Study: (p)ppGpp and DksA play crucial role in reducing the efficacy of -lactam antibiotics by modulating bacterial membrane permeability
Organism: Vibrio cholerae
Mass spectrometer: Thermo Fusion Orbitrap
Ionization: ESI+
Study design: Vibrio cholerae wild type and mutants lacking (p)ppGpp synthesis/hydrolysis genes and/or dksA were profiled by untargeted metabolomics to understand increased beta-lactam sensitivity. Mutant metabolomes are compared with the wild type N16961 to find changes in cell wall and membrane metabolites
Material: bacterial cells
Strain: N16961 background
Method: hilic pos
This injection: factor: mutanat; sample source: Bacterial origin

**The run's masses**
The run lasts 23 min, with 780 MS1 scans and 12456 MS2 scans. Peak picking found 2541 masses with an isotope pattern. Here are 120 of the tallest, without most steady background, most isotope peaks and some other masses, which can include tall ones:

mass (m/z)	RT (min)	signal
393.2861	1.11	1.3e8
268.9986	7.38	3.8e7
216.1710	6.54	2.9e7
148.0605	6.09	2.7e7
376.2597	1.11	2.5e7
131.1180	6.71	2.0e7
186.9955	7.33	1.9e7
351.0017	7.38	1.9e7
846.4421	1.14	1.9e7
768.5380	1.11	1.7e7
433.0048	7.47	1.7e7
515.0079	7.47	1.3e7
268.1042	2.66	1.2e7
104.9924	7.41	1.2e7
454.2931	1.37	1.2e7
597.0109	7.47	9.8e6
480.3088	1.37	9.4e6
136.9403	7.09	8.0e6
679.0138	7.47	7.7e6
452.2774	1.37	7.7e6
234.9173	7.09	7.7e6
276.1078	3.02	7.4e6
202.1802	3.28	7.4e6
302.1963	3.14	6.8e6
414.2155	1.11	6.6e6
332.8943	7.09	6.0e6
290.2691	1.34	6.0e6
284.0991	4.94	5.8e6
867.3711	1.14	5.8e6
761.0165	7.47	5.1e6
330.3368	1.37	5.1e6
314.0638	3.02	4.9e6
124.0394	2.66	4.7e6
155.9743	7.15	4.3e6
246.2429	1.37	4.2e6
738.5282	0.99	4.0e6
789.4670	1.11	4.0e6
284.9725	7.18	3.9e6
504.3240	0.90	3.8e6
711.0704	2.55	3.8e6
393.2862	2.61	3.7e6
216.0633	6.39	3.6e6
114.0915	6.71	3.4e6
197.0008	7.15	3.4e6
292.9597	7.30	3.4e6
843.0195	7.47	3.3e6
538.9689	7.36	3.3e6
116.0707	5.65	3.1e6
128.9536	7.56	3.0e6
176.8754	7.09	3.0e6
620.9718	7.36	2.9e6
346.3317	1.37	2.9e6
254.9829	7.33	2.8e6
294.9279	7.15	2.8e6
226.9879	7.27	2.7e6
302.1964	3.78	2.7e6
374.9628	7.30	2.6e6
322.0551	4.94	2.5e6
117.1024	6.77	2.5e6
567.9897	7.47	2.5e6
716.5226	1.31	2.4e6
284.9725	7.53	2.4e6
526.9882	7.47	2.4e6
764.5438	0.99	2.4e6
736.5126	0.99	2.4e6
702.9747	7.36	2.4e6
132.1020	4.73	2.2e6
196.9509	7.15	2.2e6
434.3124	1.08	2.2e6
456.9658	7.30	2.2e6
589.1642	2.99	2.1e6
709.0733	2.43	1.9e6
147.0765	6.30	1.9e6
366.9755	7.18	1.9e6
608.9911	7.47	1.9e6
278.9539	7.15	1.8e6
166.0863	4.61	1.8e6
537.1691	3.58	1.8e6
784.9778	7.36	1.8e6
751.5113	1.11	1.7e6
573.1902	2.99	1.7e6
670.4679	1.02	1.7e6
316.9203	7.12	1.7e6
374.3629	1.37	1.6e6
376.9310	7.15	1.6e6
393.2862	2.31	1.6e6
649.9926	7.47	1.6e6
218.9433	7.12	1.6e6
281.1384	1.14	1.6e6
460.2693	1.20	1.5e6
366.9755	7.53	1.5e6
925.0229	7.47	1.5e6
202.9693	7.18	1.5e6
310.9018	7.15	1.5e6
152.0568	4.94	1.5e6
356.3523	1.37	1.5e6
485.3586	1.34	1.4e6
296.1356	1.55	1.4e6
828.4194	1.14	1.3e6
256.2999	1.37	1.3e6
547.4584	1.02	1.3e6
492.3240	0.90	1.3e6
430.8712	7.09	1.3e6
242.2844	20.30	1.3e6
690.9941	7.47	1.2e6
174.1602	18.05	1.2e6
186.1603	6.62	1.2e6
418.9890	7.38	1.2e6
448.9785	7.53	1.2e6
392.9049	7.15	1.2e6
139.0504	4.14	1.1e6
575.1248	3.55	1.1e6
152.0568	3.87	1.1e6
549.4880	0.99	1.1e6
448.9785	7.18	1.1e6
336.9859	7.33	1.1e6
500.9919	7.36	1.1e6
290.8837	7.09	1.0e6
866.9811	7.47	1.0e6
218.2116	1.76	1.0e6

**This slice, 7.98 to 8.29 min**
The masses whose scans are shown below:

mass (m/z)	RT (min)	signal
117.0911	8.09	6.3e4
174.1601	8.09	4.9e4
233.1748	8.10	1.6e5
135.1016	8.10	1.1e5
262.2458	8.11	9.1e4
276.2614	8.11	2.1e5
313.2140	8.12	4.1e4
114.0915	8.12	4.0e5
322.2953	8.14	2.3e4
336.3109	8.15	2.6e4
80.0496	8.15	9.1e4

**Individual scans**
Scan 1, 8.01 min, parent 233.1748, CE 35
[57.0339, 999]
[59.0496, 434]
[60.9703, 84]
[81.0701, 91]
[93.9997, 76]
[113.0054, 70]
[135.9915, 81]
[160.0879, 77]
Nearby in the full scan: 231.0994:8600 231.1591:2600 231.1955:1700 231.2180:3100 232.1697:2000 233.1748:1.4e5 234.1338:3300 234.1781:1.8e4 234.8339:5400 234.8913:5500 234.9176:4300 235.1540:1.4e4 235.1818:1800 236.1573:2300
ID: Ion formula C12H25O4+; adduct and structure open.
Possible structures (probability): C=CCOCC(C)OCC(C)OCC(C)O as [M+H]+: 0.05; Tetrapropylene glycol, CC(O)COC(C)COC(C)COC(C)CO as [M+H-H2O]+: 0.05; none of these: 0.90
Assigned peaks: 81.0701 = C6H9+; 59.0496 = C3H7O+ loss of C9H18O3; 57.0339 = C3H5O+ loss of C9H20O3

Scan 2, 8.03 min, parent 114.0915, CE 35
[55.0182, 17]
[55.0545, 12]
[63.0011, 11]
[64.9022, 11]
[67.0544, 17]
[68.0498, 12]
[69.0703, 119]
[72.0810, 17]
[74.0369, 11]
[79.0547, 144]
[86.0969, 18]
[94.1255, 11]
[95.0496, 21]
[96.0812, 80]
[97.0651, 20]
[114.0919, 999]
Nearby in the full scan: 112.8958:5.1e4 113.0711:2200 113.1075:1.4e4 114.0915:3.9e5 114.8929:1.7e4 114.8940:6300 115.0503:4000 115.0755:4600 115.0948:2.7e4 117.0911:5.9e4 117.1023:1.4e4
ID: Ion formula C6H12NO+; adduct and structure open.
Assigned peaks: 114.0919 = C6H12NO+ precursor; 97.0651 = C6H9O+ loss of NH3; 96.0812 = C6H10N+ loss of H2O; 86.0969 = C5H12N+ loss of CO; 79.0547 = C6H7+ loss of H2O + NH3; 72.0810 = C4H10N+ loss of C2H2O; 69.0703 = C5H9+ loss of CH3NO; 68.0498 = C4H6N+ loss of C2H6O; 67.0544 = C5H7+ loss of CH5NO; 55.0545 = C4H7+ loss of C2H5NO; 55.0182 = C3H3O+ loss of C3H9N

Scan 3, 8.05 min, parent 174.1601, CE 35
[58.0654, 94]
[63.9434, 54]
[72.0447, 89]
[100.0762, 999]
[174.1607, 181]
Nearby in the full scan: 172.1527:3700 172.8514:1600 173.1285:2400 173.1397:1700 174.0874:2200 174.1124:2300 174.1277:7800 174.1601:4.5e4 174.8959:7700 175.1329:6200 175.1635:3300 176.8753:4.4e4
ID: Likely formula C8H19N3O ([M+H]+, ion C8H20N3O+). Class: Carboxylic acids and derivatives.
Possible structures for C8H19N3O [M+H]+ (probability): N-[3-(3-aminopropylamino)propyl]acetamide, CC(=O)NCCCNCCCN: 0.28; none of these: 0.72
Assigned peaks: 174.1607 = C8H20N3O+ precursor; 100.0762 = C5H10NO+ loss of C3H10N2; 72.0447 = C3H6NO+ loss of C5H14N2; 58.0654 = C3H8N+ loss of C5H12N2O

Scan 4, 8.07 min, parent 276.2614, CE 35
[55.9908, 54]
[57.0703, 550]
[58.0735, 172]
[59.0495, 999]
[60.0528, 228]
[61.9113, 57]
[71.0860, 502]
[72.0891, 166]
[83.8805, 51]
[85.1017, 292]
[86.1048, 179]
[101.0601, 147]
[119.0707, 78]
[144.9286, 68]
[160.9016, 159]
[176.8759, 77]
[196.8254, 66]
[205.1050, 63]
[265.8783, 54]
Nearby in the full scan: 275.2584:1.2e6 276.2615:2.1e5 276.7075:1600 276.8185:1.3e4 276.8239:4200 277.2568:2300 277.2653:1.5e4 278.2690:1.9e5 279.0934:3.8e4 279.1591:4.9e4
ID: Likely formula C16H34O3 ([M+H]+, ion C16H35O3+). What was isolated is the M+1 isotope of that ion.

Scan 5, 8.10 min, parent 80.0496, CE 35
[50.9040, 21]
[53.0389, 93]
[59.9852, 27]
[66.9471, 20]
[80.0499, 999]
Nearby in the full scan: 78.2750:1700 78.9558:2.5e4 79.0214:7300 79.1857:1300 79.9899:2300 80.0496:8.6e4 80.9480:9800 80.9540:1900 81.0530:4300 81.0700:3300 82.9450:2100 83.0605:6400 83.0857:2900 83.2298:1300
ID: Ion formula C5H6N+; adduct and structure open.
Assigned peaks: 80.0499 = C5H6N+ precursor; 53.0389 = C4H5+ loss of HCN

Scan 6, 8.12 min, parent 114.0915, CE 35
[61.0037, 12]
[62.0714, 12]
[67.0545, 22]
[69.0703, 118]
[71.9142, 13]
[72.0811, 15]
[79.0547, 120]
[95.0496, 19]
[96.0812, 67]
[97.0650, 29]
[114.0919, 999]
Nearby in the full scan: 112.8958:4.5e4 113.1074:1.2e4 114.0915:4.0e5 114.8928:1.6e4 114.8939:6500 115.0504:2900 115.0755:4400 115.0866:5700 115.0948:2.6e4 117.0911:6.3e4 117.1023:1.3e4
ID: Caprolactam, C6H11NO, [M+H]+, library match (level 2). SMILES N1CCCCCC1=O Ambiguous: Cyclohexanone oxime (ON=C1CCCCC1) fits too.
Assigned peaks: 114.0919 = C6H12NO+ precursor; 97.0650 = C6H9O+ loss of NH3; 96.0812 = C6H10N+ loss of H2O; 79.0547 = C6H7+ loss of H2O + NH3; 72.0811 = C4H10N+ loss of C2H2O; 69.0703 = C5H9+ loss of CH3NO; 67.0545 = C5H7+ loss of CH5NO

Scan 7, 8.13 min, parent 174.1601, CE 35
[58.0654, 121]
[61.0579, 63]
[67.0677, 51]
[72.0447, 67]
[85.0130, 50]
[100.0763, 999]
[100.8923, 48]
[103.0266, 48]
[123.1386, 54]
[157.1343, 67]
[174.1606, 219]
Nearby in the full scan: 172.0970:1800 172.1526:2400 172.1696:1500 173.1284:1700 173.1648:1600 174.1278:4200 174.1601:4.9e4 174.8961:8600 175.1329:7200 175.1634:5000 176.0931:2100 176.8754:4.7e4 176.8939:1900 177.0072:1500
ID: Tentatively N-[3-(3-aminopropylamino)propyl]acetamide, CC(=O)NCCCNCCCN (C8H19N3O, [M+H]+).
Possible structures for C8H19N3O [M+H]+ (probability): N-[3-(3-aminopropylamino)propyl]acetamide, CC(=O)NCCCNCCCN: 0.50; none of these: 0.50
Assigned peaks: 174.1606 = C8H20N3O+ precursor; 157.1343 = C8H17N2O+ loss of NH3; 100.0763 = C5H10NO+ loss of C3H10N2; 72.0447 = C3H6NO+ loss of C5H14N2; 58.0654 = C3H8N+ loss of C5H12N2O

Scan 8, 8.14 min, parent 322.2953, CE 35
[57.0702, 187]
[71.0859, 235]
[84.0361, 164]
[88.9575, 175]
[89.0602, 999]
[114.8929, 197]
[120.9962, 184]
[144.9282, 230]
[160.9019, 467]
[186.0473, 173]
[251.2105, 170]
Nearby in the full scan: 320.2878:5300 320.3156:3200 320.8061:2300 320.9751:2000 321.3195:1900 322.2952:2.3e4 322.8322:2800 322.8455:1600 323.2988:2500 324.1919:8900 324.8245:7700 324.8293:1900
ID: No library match. No confident formula.

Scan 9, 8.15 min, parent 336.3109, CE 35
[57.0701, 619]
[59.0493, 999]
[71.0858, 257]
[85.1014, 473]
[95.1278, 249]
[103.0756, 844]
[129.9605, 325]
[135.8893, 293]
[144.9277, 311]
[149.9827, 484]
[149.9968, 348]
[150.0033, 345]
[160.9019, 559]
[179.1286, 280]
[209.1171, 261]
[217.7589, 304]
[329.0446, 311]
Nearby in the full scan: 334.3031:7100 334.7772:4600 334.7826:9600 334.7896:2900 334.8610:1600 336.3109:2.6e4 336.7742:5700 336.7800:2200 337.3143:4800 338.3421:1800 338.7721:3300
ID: Tentative composition C18H42NO4+. This scan alone may not settle the call.

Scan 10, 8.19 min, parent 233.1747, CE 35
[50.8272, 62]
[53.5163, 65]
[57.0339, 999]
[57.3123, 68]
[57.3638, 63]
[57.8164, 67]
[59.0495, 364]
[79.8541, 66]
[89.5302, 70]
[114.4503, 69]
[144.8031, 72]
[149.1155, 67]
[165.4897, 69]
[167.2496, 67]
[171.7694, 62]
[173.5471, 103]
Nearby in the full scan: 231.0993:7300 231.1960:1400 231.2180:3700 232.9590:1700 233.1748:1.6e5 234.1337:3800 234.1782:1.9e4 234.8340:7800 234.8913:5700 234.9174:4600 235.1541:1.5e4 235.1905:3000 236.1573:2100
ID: Ion formula C12H25O4+; adduct and structure open.
Assigned peaks: 59.0495 = C3H7O+ loss of C9H18O3; 57.0339 = C3H5O+ loss of C9H20O3

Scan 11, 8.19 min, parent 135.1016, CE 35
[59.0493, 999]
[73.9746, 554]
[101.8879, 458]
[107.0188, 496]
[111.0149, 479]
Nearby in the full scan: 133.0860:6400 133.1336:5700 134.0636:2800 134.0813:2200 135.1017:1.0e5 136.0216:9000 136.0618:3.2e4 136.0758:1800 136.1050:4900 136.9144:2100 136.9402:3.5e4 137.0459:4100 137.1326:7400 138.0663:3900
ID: Likely formula C6H14O3 ([M+H]+, ion C6H15O3+). Much of the strong signal is not assigned to this ion.

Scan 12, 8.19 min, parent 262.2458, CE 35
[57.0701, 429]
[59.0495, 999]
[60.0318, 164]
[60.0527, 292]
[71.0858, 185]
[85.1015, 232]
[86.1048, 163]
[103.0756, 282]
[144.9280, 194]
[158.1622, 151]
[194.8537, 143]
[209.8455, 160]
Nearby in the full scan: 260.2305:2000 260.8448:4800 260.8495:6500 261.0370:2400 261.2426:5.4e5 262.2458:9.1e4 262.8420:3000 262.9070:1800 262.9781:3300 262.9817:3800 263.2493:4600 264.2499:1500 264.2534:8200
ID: Likely formula C15H32O3 ([M+H]+, ion C15H33O3+). Class: Organooxygen compounds. What was isolated is the M+1 isotope of that ion.

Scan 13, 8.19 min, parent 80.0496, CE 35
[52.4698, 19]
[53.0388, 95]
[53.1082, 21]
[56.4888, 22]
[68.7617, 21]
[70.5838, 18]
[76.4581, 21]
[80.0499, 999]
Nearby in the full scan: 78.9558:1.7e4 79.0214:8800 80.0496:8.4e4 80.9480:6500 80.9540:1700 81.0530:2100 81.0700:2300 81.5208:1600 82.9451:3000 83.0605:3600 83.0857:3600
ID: Ion formula C5H6N+; adduct and structure open. This scan alone may not settle the call.

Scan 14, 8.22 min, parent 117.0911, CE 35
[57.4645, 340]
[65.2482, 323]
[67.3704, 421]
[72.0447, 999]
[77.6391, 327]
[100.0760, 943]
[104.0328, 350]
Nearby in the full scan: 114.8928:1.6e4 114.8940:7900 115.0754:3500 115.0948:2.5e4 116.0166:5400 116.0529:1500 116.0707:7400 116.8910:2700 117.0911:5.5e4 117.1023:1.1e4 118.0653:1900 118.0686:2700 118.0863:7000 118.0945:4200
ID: Ion formula C6H13O2+; adduct and structure open. May be an in-source fragment. Much of the strong signal is not assigned to this ion.

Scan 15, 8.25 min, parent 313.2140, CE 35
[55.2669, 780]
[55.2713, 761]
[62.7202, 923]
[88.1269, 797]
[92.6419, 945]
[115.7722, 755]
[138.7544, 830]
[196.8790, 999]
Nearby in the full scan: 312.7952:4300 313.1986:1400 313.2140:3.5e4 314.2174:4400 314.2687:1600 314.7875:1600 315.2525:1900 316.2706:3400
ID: Ion formula C16H34KO3+; adduct and structure open. This ion alone may not settle the call. Much of the strong signal is not assigned to this ion.

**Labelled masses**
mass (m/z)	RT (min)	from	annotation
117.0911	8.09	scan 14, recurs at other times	probably C6H13O2+ (the spectrum may be mixed) (perhaps background, or a peak's tail)
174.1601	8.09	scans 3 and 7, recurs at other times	tentatively N-[3-(3-aminopropylamino)propyl]acetamide, C8H19N3O [M+H]+ (perhaps background, or a peak's tail)
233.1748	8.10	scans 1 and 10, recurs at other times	C12H25O4+ (perhaps background, or a peak's tail)
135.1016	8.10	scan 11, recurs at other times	probably C6H14O3 [M+H]+ (the spectrum may be mixed) (perhaps background, or a peak's tail)
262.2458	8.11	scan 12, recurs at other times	perhaps an isotope peak of C15H33O3+ (perhaps background, or a peak's tail)
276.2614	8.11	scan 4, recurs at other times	perhaps an isotope peak of C16H35O3+ (perhaps background, or a peak's tail)
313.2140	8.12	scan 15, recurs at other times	probably C16H34KO3+ (the spectrum may be mixed) (perhaps background, or a peak's tail)
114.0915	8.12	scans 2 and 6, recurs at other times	putatively Caprolactam or an isomer, C6H11NO [M+H]+, usually a lab contaminant (perhaps background, or a peak's tail)
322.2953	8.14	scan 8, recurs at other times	unlabelled (perhaps background, or a peak's tail)
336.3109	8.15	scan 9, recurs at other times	tentatively C18H42NO4+ (perhaps background, or a peak's tail)
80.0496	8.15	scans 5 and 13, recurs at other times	C5H6N+ (perhaps background, or a peak's tail)